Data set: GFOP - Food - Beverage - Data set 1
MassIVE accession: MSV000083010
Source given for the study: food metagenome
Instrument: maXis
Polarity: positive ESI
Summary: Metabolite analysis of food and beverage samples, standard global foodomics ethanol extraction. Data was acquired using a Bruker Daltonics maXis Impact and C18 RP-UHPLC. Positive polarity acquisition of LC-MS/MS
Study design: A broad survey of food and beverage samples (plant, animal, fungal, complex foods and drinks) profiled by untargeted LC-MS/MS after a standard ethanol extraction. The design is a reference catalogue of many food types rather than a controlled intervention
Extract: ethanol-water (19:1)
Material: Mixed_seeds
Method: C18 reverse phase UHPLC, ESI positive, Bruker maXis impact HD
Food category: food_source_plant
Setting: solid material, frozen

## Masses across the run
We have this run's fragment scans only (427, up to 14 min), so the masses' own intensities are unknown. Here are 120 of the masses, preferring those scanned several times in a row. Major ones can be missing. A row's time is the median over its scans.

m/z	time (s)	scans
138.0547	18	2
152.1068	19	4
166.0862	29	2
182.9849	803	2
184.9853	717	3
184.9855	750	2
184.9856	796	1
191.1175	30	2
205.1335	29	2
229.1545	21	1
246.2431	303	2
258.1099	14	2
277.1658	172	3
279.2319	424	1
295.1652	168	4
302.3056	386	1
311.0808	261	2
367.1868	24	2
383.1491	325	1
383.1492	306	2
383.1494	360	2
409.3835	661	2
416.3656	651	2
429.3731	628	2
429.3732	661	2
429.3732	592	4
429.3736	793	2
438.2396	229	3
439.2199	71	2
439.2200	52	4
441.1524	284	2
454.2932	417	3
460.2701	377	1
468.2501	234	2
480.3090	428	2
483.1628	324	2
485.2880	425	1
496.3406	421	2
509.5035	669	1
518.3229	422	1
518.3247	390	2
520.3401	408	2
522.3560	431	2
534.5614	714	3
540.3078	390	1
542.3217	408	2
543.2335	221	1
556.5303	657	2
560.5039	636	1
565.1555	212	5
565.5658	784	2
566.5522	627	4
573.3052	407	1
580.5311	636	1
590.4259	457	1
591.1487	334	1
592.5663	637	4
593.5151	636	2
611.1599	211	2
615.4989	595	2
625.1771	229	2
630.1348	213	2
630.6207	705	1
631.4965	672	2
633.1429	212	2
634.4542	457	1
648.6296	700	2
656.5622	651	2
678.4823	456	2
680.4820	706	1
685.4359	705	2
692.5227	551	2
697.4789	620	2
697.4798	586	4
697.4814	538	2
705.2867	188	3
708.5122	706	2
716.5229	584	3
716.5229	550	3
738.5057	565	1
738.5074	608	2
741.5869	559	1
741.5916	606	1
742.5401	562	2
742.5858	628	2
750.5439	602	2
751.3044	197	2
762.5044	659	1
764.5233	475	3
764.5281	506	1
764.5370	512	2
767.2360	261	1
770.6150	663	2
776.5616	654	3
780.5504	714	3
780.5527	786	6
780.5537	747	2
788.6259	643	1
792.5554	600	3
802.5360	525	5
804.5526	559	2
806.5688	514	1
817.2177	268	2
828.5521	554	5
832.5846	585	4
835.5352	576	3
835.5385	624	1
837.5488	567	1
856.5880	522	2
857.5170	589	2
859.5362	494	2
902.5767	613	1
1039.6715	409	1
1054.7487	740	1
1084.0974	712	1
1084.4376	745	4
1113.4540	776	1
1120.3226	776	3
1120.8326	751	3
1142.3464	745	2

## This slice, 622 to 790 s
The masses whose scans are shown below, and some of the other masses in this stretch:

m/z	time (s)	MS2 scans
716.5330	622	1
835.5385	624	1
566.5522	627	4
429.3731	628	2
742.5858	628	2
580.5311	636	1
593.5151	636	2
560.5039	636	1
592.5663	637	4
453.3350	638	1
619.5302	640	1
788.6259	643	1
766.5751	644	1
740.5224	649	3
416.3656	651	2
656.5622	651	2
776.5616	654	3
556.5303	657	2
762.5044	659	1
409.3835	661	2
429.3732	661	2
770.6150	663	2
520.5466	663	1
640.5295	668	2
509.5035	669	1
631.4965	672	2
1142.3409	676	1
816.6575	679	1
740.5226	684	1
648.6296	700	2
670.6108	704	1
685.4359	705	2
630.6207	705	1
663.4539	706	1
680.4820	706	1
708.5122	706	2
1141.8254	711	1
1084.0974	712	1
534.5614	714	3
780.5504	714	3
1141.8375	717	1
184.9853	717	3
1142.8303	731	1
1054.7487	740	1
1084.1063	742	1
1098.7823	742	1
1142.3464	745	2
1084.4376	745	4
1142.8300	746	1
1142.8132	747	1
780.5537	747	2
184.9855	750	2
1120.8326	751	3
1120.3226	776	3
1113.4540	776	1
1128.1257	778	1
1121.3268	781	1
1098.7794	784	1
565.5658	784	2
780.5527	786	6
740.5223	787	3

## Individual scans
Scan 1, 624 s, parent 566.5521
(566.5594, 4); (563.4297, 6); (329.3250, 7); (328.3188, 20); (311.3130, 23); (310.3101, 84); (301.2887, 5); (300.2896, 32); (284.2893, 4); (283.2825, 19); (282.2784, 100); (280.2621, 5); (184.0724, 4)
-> Likely formula C36H71NO3 ([M+H]+, ion C36H72NO3+). (p = 0.99). Likely class: Fatty Acyls.
Structure candidates for C36H71NO3 [M+H]+, most likely first:
- CCCCCCCCCCCCCCCCCC(=O)NCCOC(=O)CCCCCCCCCCCCCCC (in silico) (0.08)
- CCCCCCCCCCCCCCCCCC(=O)OCCNC(=O)CCCCCCCCCCCCCCC (in silico) (0.06)
- N-hexadecanoyl-N-(2-hydroxyethyl)octadecanamide, CCCCCCCCCCCCCCCCCC(=O)N(CCO)C(=O)CCCCCCCCCCCCCCC (0.05)
- other (0.81)
Fragment ions:
- m/z 280.2621 C18H34NO+
- m/z 282.2784 C18H36NO+
- m/z 300.2896 C18H38NO2+
- m/z 301.2887 C22H37+
- m/z 310.3101 C20H40NO+

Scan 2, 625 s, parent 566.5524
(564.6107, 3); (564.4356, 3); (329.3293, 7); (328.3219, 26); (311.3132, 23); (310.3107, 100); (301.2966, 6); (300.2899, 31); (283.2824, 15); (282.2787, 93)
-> Likely formula C36H71NO3 ([M+H]+, ion C36H72NO3+). (p = 0.99). Likely class: Fatty Acyls.
Structure candidates for C36H71NO3 [M+H]+, most likely first:
- CCCCCCCCCCCCCCCCCC(=O)NCCOC(=O)CCCCCCCCCCCCCCC (in silico) (0.08)
- CCCCCCCCCCCCCCCCCC(=O)OCCNC(=O)CCCCCCCCCCCCCCC (in silico) (0.06)
- N-hexadecanoyl-N-(2-hydroxyethyl)octadecanamide, CCCCCCCCCCCCCCCCCC(=O)N(CCO)C(=O)CCCCCCCCCCCCCCC (0.05)
- other (0.81)
Fragment ions:
- m/z 282.2787 C18H36NO+
- m/z 300.2899 C18H38NO2+
- m/z 310.3107 C20H40NO+
- m/z 328.3219 C20H42NO2+

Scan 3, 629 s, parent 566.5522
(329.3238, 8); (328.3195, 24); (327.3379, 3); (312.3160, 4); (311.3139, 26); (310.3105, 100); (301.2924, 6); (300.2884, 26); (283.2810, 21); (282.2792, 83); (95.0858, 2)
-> Likely formula C36H71NO3 ([M+H]+, ion C36H72NO3+). (p = 0.99). Likely class: Fatty Acyls.
Structure candidates for C36H71NO3 [M+H]+, most likely first:
- CCCCCCCCCCCCCCCCCC(=O)NCCOC(=O)CCCCCCCCCCCCCCC (in silico) (0.08)
- CCCCCCCCCCCCCCCCCC(=O)OCCNC(=O)CCCCCCCCCCCCCCC (in silico) (0.06)
- N-hexadecanoyl-N-(2-hydroxyethyl)octadecanamide, CCCCCCCCCCCCCCCCCC(=O)N(CCO)C(=O)CCCCCCCCCCCCCCC (0.05)
- other (0.81)
Fragment ions:
- m/z 282.2792 C18H36NO+
- m/z 300.2884 C18H38NO2+
- m/z 310.3105 C20H40NO+
- m/z 328.3195 C20H42NO2+

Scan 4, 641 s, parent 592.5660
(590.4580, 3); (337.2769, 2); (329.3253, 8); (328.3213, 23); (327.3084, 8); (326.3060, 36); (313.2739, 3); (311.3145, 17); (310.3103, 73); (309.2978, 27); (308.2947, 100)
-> Ion formula C38H74NO3+; adduct and structure open. (p = 0.99). Likely class: Fatty Acyls.
Structure candidates for C38H73NO3 [M+H]+, most likely first:
- N-(2-hydroxyethyl)-N-[(Z)-octadec-9-enoyl]octadecanamide, CCCCCCCCC=CCCCCCCCC(=O)N(CCO)C(=O)CCCCCCCCCCCCCCCCC (0.41)
- 2-[[(Z)-octadec-9-enoyl]amino]ethyl octadecanoate, CCCCCCCCC=CCCCCCCCC(=O)NCCOC(=O)CCCCCCCCCCCCCCCCC (0.30)
- other (0.29)
Fragment ions:
- m/z 308.2947 C20H38NO+
- m/z 310.3103 C20H40NO+
- m/z 326.3060 C20H40NO2+
- m/z 328.3213 C20H42NO2+

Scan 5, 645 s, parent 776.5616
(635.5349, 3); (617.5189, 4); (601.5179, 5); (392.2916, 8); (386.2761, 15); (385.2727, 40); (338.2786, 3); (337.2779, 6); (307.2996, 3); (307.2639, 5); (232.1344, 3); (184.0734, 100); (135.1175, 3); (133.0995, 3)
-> Ion formula C45H79NO7P+; adduct and structure open. (p = 1.00).
Fragment ions:
- m/z 307.2639 C20H35O2+
- m/z 392.2916 C20H43NO4P+
- m/z 601.5179 C39H69O4+

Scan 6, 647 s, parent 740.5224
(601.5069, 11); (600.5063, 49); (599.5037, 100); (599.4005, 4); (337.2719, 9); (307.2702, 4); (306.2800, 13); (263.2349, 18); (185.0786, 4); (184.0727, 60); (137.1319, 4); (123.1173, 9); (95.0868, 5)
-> Ion formula C41H75NO8P+; adduct and structure open. (p = 1.00). Likely class: Glycerophospholipids.
Fragment ions:
- m/z 123.1173 C9H15+
- m/z 306.2800 C20H36NO+
- m/z 337.2719 C21H37O3+
- m/z 599.5037 C39H67O4+

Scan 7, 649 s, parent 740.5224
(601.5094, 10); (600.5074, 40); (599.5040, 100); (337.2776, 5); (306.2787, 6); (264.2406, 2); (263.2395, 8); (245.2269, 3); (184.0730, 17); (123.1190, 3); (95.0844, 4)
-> Ion formula C41H75NO8P+; adduct and structure open. (p = 1.00). Likely class: Glycerophospholipids.
Fragment ions:
- m/z 306.2787 C20H36NO+
- m/z 599.5040 C39H67O4+

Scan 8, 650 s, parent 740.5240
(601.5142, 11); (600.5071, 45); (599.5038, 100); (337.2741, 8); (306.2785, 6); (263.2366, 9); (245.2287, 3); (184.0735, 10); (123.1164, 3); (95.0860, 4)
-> Ion formula C41H75NO8P+; adduct and structure open. (p = 1.00).
Fragment ions:
- m/z 263.2366 C18H31O+
- m/z 306.2785 C20H36NO+
- m/z 337.2741 C21H37O3+
- m/z 599.5038 C39H67O4+

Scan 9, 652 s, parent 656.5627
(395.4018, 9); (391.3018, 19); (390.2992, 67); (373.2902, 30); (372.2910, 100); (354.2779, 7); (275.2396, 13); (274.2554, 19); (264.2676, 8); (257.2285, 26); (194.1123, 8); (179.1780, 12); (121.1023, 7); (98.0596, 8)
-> Not annotated.

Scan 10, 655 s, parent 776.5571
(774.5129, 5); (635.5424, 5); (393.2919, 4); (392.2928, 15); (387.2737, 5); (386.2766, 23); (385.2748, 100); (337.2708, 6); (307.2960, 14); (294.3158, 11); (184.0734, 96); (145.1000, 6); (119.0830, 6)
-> Ion formula C45H79NO7P+; adduct and structure open. (p = 1.00). Likely class: Glycerophospholipids.
Fragment ions:
- m/z 294.3158 C20H40N+
- m/z 385.2748 C25H37O3+
- m/z 635.5424 C43H71O3+

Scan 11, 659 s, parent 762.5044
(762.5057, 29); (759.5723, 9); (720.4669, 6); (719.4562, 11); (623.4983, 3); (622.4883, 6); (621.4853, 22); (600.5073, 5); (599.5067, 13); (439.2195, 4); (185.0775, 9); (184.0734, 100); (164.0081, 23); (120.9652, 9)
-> Best ion formula, uncertain: C41H74NNaO8P+. (p = 0.64). Likely class: Glycerophospholipids.
Fragment ions:
- m/z 164.0081 C2H8NNaO4P+
- m/z 762.5057 C41H74NNaO8P+ precursor

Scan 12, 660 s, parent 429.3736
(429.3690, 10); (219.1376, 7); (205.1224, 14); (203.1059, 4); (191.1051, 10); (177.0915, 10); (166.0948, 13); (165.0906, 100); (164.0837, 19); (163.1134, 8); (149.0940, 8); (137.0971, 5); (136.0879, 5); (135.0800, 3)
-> Likely formula C29H48O2 ([M+H]+, ion C29H49O2+). (p = 0.73). Likely class: Prenol lipids.
Fragment ions:
- m/z 164.0837 C10H12O2+•
- m/z 165.0906 C10H13O2+
- m/z 177.0915 C11H13O2+
- m/z 205.1224 C13H17O2+
- m/z 219.1376 C14H19O2+
- m/z 429.3690 C29H49O2+ precursor

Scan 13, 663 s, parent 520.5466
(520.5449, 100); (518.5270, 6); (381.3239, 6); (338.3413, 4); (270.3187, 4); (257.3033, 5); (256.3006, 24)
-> Best ion formula, uncertain: C35H70NO+. (p = 0.50).
Fragment ions:
- m/z 256.3006 C17H38N+
- m/z 338.3413 C22H44NO+
- m/z 520.5449 C35H70NO+ precursor

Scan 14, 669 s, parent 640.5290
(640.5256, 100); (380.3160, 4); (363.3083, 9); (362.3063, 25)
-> Best ion formula, uncertain: C41H70NO4+. (p = 0.74).
Fragment ions:
- m/z 362.3063 C23H40NO2+
- m/z 380.3160 C23H42NO3+
- m/z 640.5256 C41H70NO4+ precursor

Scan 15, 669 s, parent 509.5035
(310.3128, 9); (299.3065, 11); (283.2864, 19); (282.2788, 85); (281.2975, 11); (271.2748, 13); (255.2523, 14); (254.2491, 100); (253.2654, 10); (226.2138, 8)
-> Tentatively N-[2-(tetradecanoylamino)ethyl]hexadecanamide, CCCCCCCCCCCCCCCC(=O)NCCNC(=O)CCCCCCCCCCCCC or a related isomer (C32H64N2O2, [M+H]+). (p = 0.50). Likely class: Fatty Acyls.
Fragment ions:
- m/z 254.2491 C16H32NO+
- m/z 271.2748 C16H35N2O+
- m/z 282.2788 C18H36NO+
- m/z 299.3065 C18H39N2O+

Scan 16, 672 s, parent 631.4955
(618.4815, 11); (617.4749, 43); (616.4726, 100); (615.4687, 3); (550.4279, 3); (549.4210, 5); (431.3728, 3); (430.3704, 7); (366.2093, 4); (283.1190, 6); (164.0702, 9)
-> Best ion formula, uncertain: C37H68NaO6+. A better scan would help confirm this.

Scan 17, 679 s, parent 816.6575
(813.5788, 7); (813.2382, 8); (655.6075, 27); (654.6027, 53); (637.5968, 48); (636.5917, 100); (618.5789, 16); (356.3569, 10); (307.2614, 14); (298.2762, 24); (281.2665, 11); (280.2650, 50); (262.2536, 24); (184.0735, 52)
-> Mass differences fit C6H10O5 to 654.6027, C6H12O6 to 636.5917.

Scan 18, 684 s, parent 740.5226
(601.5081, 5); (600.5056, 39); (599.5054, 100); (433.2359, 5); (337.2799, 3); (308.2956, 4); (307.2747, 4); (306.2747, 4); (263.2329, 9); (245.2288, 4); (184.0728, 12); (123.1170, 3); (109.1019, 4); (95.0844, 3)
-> Ion formula C41H75NO8P+; adduct and structure open. (p = 1.00). Likely class: Glycerophospholipids.
Fragment ions:
- m/z 433.2359 C21H38O7P+
- m/z 599.5054 C39H67O4+

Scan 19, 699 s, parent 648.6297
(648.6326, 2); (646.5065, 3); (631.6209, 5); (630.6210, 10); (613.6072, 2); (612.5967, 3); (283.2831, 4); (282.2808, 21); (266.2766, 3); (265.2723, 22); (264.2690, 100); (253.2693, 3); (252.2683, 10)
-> [M+H]+ of Cer 18:1;O2/24:1, C42H81NO3 (rule-based lipid annotation). Double-bond positions are not determined.
Fragment ions:
- m/z 252.2683 C17H34N+
- m/z 264.2690 C18H34N+
- m/z 630.6210 C42H80NO2+ loss of H2O
- m/z 648.6326 C42H82NO3+ precursor

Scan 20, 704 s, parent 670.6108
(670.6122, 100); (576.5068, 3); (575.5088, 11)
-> Comes out with scan 19, and the two masses fit one molecule, C42H81NO3, as [M+H]+ there and [M+Na]+ here. That would make the ion C42H81NNaO3+.

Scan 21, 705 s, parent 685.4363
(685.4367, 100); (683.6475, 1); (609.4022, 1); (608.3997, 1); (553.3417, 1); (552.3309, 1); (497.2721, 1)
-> Best ion formula, uncertain: C42H63NaO4P+. (p = 0.82). Likely class: Organic phosphoric acids and derivatives. Another ion of the same compound would help confirm this.
Fragment ions:
- m/z 552.3309 C32H50NaO4P+•
- m/z 609.4022 C36H59NaO4P+ loss of C6H4
- m/z 685.4367 C42H63NaO4P+ precursor

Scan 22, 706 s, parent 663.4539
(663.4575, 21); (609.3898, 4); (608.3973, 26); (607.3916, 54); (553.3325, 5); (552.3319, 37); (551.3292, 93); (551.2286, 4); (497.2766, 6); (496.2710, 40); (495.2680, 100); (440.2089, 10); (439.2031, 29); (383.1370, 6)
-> Neutral formula C42H63O4P ([M+H]+); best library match Tris(2,4-di-tert-butylphenyl)phosphate, SMILES CC(C)(C)c1ccc(OP(=O)(Oc2ccc(C(C)(C)C)cc2C(C)(C)C)Oc2ccc(C(C)(C)C)cc2C(C)(C)C)c(C(C)(C)C)c1.
Fragment ions:
- m/z 439.2031 C26H32O4P+
- m/z 495.2680 C30H40O4P+
- m/z 551.3292 C34H48O4P+
- m/z 607.3916 C38H56O4P+ loss of C4H8
- m/z 663.4575 C42H64O4P+ precursor

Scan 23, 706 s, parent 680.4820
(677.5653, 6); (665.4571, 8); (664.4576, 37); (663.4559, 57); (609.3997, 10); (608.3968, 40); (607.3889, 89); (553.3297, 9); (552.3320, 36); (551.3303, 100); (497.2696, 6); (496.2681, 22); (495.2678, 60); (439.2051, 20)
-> Appears at about the same time as scan 22, and the two masses fit one molecule, C42H63O4P, as [M+H]+ there and [M+NH4]+ here. Likely Tris(2,4-di-tert-butylphenyl)phosphate, CC(C)(C)c1ccc(OP(=O)(Oc2ccc(C(C)(C)C)cc2C(C)(C)C)Oc2ccc(C(C)(C)C)cc2C(C)(C)C)c(C(C)(C)C)c1 (C42H63O4P, [M+NH4]+). (p = 0.83). Likely class: Organic phosphoric acids and derivatives.
Structure candidates for C42H63O4P [M+NH4]+, most likely first:
- Tris(2,4-di-tert-butylphenyl)phosphate, CC(C)(C)c1ccc(OP(=O)(Oc2ccc(C(C)(C)C)cc2C(C)(C)C)Oc2ccc(C(C)(C)C)cc2C(C)(C)C)c(C(C)(C)C)c1 (0.83)
- other (0.17)
Fragment ions:
- m/z 439.2051 C26H32O4P+
- m/z 495.2678 C30H40O4P+
- m/z 551.3303 C34H48O4P+
- m/z 607.3889 C38H56O4P+ loss of C4H11N
- m/z 608.3968 C38H57O4P+•
- m/z 663.4559 C42H64O4P+ loss of NH3
- m/z 664.4576 C42H65O4P+•

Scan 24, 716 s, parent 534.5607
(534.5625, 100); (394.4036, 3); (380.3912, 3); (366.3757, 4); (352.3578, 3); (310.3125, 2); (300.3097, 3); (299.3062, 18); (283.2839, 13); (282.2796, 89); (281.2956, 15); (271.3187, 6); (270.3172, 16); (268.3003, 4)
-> Candidate ion formulas, none certain: C36H72NO+, score 0.26.

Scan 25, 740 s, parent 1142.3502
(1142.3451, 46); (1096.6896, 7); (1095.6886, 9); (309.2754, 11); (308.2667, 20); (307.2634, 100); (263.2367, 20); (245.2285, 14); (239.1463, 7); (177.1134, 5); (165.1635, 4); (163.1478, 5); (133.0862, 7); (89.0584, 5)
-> Small ions: 163.1478 C12H19+, 133.0862 C6H13O3+.

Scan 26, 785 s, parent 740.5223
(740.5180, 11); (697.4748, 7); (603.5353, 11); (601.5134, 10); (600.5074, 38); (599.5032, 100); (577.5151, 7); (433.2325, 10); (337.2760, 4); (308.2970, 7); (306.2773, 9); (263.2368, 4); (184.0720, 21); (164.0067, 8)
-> Ion formula C41H75NO8P+; adduct and structure open. (p = 1.00). Likely class: Glycerophospholipids.
Fragment ions:
- m/z 263.2368 C18H31O+
- m/z 306.2773 C20H36NO+
- m/z 433.2325 C21H38O7P+
- m/z 599.5032 C39H67O4+
- m/z 603.5353 C39H71O4+
- m/z 740.5180 C41H75NO8P+ precursor

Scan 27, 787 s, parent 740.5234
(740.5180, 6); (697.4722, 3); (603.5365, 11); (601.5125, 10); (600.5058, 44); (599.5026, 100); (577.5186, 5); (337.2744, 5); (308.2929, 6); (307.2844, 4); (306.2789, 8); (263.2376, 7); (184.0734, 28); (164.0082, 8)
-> Ion formula C41H75NO8P+; adduct and structure open. (p = 1.00). Likely class: Glycerophospholipids.
Fragment ions:
- m/z 263.2376 C18H31O+
- m/z 306.2789 C20H36NO+
- m/z 308.2929 C20H38NO+
- m/z 337.2744 C21H37O3+
- m/z 577.5186 C37H69O4+
- m/z 599.5026 C39H67O4+
- m/z 603.5365 C39H71O4+
- m/z 740.5180 C41H75NO8P+ precursor

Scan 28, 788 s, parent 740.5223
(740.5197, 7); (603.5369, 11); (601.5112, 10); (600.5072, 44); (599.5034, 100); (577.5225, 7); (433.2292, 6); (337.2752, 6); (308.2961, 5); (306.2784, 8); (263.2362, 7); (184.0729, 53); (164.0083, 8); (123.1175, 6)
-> Ion formula C41H75NO8P+; adduct and structure open. (p = 1.00). Likely class: Glycerophospholipids.
Fragment ions:
- m/z 123.1175 C9H15+
- m/z 263.2362 C18H31O+
- m/z 306.2784 C20H36NO+
- m/z 308.2961 C20H38NO+
- m/z 337.2752 C21H37O3+
- m/z 599.5034 C39H67O4+
- m/z 603.5369 C39H71O4+
- m/z 740.5197 C41H75NO8P+ precursor

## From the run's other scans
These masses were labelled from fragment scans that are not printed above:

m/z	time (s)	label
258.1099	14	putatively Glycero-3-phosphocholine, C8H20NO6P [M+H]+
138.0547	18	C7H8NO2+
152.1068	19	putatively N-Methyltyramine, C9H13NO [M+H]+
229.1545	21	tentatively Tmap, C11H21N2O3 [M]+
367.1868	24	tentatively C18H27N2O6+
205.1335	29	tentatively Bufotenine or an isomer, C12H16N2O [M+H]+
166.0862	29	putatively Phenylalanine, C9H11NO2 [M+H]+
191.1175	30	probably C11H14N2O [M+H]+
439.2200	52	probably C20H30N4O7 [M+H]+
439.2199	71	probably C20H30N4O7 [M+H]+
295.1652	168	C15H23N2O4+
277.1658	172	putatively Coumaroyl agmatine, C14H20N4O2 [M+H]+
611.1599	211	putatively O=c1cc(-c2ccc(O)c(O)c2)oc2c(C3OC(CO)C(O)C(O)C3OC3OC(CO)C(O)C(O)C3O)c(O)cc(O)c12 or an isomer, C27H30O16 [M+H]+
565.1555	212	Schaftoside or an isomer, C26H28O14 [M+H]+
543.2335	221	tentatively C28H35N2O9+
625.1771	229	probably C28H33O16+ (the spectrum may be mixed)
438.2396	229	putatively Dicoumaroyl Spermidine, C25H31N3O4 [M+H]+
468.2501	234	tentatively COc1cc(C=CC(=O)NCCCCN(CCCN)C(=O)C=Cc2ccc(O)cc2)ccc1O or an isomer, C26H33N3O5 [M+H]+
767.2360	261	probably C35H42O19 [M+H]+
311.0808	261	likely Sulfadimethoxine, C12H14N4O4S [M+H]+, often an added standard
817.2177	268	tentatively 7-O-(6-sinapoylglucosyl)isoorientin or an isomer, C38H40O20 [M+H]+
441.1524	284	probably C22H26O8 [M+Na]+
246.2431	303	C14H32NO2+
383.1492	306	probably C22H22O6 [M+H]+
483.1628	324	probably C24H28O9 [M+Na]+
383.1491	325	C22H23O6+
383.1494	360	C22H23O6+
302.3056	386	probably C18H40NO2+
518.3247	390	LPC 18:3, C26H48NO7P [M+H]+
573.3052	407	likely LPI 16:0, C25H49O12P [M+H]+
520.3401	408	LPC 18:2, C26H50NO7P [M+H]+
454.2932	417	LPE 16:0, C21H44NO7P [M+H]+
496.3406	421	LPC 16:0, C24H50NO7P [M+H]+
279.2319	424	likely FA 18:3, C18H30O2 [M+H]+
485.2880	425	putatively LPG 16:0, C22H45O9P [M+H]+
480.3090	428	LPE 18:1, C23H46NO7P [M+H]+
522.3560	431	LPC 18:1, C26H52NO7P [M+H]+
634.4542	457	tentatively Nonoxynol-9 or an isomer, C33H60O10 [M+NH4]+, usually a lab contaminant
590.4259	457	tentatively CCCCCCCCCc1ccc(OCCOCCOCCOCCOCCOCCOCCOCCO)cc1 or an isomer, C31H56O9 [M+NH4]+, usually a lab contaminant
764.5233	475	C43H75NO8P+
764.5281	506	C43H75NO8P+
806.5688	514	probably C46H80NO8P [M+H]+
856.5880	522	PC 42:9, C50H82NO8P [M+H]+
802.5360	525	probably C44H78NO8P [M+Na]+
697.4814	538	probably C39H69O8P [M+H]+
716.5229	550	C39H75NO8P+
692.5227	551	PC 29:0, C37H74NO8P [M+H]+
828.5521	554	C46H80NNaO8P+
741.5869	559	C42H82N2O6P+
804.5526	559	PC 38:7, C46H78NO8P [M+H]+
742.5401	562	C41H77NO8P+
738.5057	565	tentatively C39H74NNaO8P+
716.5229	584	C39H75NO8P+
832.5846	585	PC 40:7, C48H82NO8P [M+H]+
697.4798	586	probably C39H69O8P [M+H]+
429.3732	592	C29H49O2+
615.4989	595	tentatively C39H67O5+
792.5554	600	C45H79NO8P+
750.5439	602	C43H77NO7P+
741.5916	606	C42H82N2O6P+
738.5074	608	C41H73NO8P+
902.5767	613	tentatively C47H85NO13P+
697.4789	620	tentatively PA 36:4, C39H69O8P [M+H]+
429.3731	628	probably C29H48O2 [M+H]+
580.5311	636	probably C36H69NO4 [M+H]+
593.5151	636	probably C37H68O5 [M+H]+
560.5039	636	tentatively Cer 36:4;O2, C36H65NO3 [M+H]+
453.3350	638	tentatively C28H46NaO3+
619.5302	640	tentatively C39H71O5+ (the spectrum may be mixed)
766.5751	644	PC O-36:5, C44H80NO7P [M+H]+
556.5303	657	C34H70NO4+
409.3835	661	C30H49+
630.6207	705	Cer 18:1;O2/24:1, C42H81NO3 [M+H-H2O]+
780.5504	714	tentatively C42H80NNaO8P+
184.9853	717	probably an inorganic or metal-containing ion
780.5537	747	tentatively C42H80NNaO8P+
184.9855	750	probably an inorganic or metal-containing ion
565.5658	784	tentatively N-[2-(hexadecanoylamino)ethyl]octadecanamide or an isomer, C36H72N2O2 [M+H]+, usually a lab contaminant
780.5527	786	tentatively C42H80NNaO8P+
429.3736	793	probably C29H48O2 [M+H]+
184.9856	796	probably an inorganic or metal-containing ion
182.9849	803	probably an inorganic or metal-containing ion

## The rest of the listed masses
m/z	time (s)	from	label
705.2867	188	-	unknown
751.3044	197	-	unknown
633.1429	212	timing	probably [M+Na]+ of the molecule that gives 611.1599 (C27H30O16)
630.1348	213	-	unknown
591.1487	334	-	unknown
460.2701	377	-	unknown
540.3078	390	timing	probably [M+Na]+ of the molecule that gives 518.3247 (LPC 18:3)
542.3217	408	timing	probably [M+Na]+ of the molecule that gives 520.3401 (LPC 18:2)
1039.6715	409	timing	probably [2M+H]+ of the molecule that gives 520.3401 (LPC 18:2)
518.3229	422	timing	probably [M+Na]+ of the molecule that gives 496.3406 (LPC 16:0)
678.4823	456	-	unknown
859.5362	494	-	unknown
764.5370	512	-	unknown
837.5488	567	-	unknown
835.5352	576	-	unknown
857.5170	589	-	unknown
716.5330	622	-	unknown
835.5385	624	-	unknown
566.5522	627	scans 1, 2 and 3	probably C36H71NO3 [M+H]+
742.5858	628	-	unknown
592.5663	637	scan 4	C38H74NO3+
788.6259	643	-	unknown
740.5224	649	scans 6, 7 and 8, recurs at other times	C41H75NO8P+ (perhaps background, or a peak's tail)
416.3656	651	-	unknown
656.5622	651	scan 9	unknown
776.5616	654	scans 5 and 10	C45H79NO7P+
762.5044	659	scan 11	tentatively C41H74NNaO8P+
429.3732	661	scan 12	probably C29H48O2 [M+H]+
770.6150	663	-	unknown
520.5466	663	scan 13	tentatively C35H70NO+
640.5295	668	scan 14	tentatively C41H70NO4+
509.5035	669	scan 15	tentatively N-[2-(tetradecanoylamino)ethyl]hexadecanamide or an isomer, C32H64N2O2 [M+H]+, usually a lab contaminant
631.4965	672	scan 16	tentatively C37H68NaO6+
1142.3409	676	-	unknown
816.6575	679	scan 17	unknown
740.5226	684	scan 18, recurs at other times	C41H75NO8P+ (perhaps background, or a peak's tail)
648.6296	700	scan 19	Cer 18:1;O2/24:1, C42H81NO3 [M+H]+
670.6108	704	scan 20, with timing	probably [M+Na]+ of the molecule that gives 648.6296 (Cer 18:1;O2/24:1)
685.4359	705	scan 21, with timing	probably [M+Na]+ of the molecule that gives 663.4539 (putatively Tris(2,4-di-tert-butylphenyl)phosphate), usually a lab contaminant
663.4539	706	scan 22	putatively Tris(2,4-di-tert-butylphenyl)phosphate, C42H63O4P [M+H]+, usually a lab contaminant
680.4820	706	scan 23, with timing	probably [M+NH4]+ of the molecule that gives 663.4539 (putatively Tris(2,4-di-tert-butylphenyl)phosphate), usually a lab contaminant
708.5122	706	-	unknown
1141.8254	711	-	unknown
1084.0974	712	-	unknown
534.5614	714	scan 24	unknown
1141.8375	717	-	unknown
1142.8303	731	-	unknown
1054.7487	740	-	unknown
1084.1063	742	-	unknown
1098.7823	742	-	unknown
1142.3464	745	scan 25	unknown
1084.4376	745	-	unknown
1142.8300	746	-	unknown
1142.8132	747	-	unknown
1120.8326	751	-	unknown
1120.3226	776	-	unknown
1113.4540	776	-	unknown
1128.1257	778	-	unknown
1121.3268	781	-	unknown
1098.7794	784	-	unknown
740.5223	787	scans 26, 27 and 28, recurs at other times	C41H75NO8P+ (perhaps background, or a peak's tail)

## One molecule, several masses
- At 211 s, 2 masses probably come from one molecule, putatively O=c1cc(-c2ccc(O)c(O)c2)oc2c(C3OC(CO)C(O)C(O)C3OC3OC(CO)C(O)C(O)C3O)c(O)cc(O)c12 or an isomer (C27H30O16): 611.1599 [M+H]+ and 633.1429 [M+Na]+.
- At 390 s, 2 masses probably come from one molecule, LPC 18:3 (C26H48NO7P): 518.3247 [M+H]+ and 540.3078 [M+Na]+.
- At 408 s, 3 masses probably come from one molecule, LPC 18:2 (C26H50NO7P): 520.3401 [M+H]+, 542.3217 [M+Na]+ and 1039.6715 [2M+H]+.
- At 421 s, 2 masses probably come from one molecule, LPC 16:0 (C24H50NO7P): 496.3406 [M+H]+ and 518.3229 [M+Na]+.
- At 700 s, 2 masses probably come from one molecule, Cer 18:1;O2/24:1 (C42H81NO3): 648.6296 [M+H]+ and 670.6108 [M+Na]+.
- At 706 s, 3 masses probably come from one molecule, putatively Tris(2,4-di-tert-butylphenyl)phosphate (C42H63O4P), usually a lab contaminant: 663.4539 [M+H]+, 685.4359 [M+Na]+ and 680.4820 [M+NH4]+.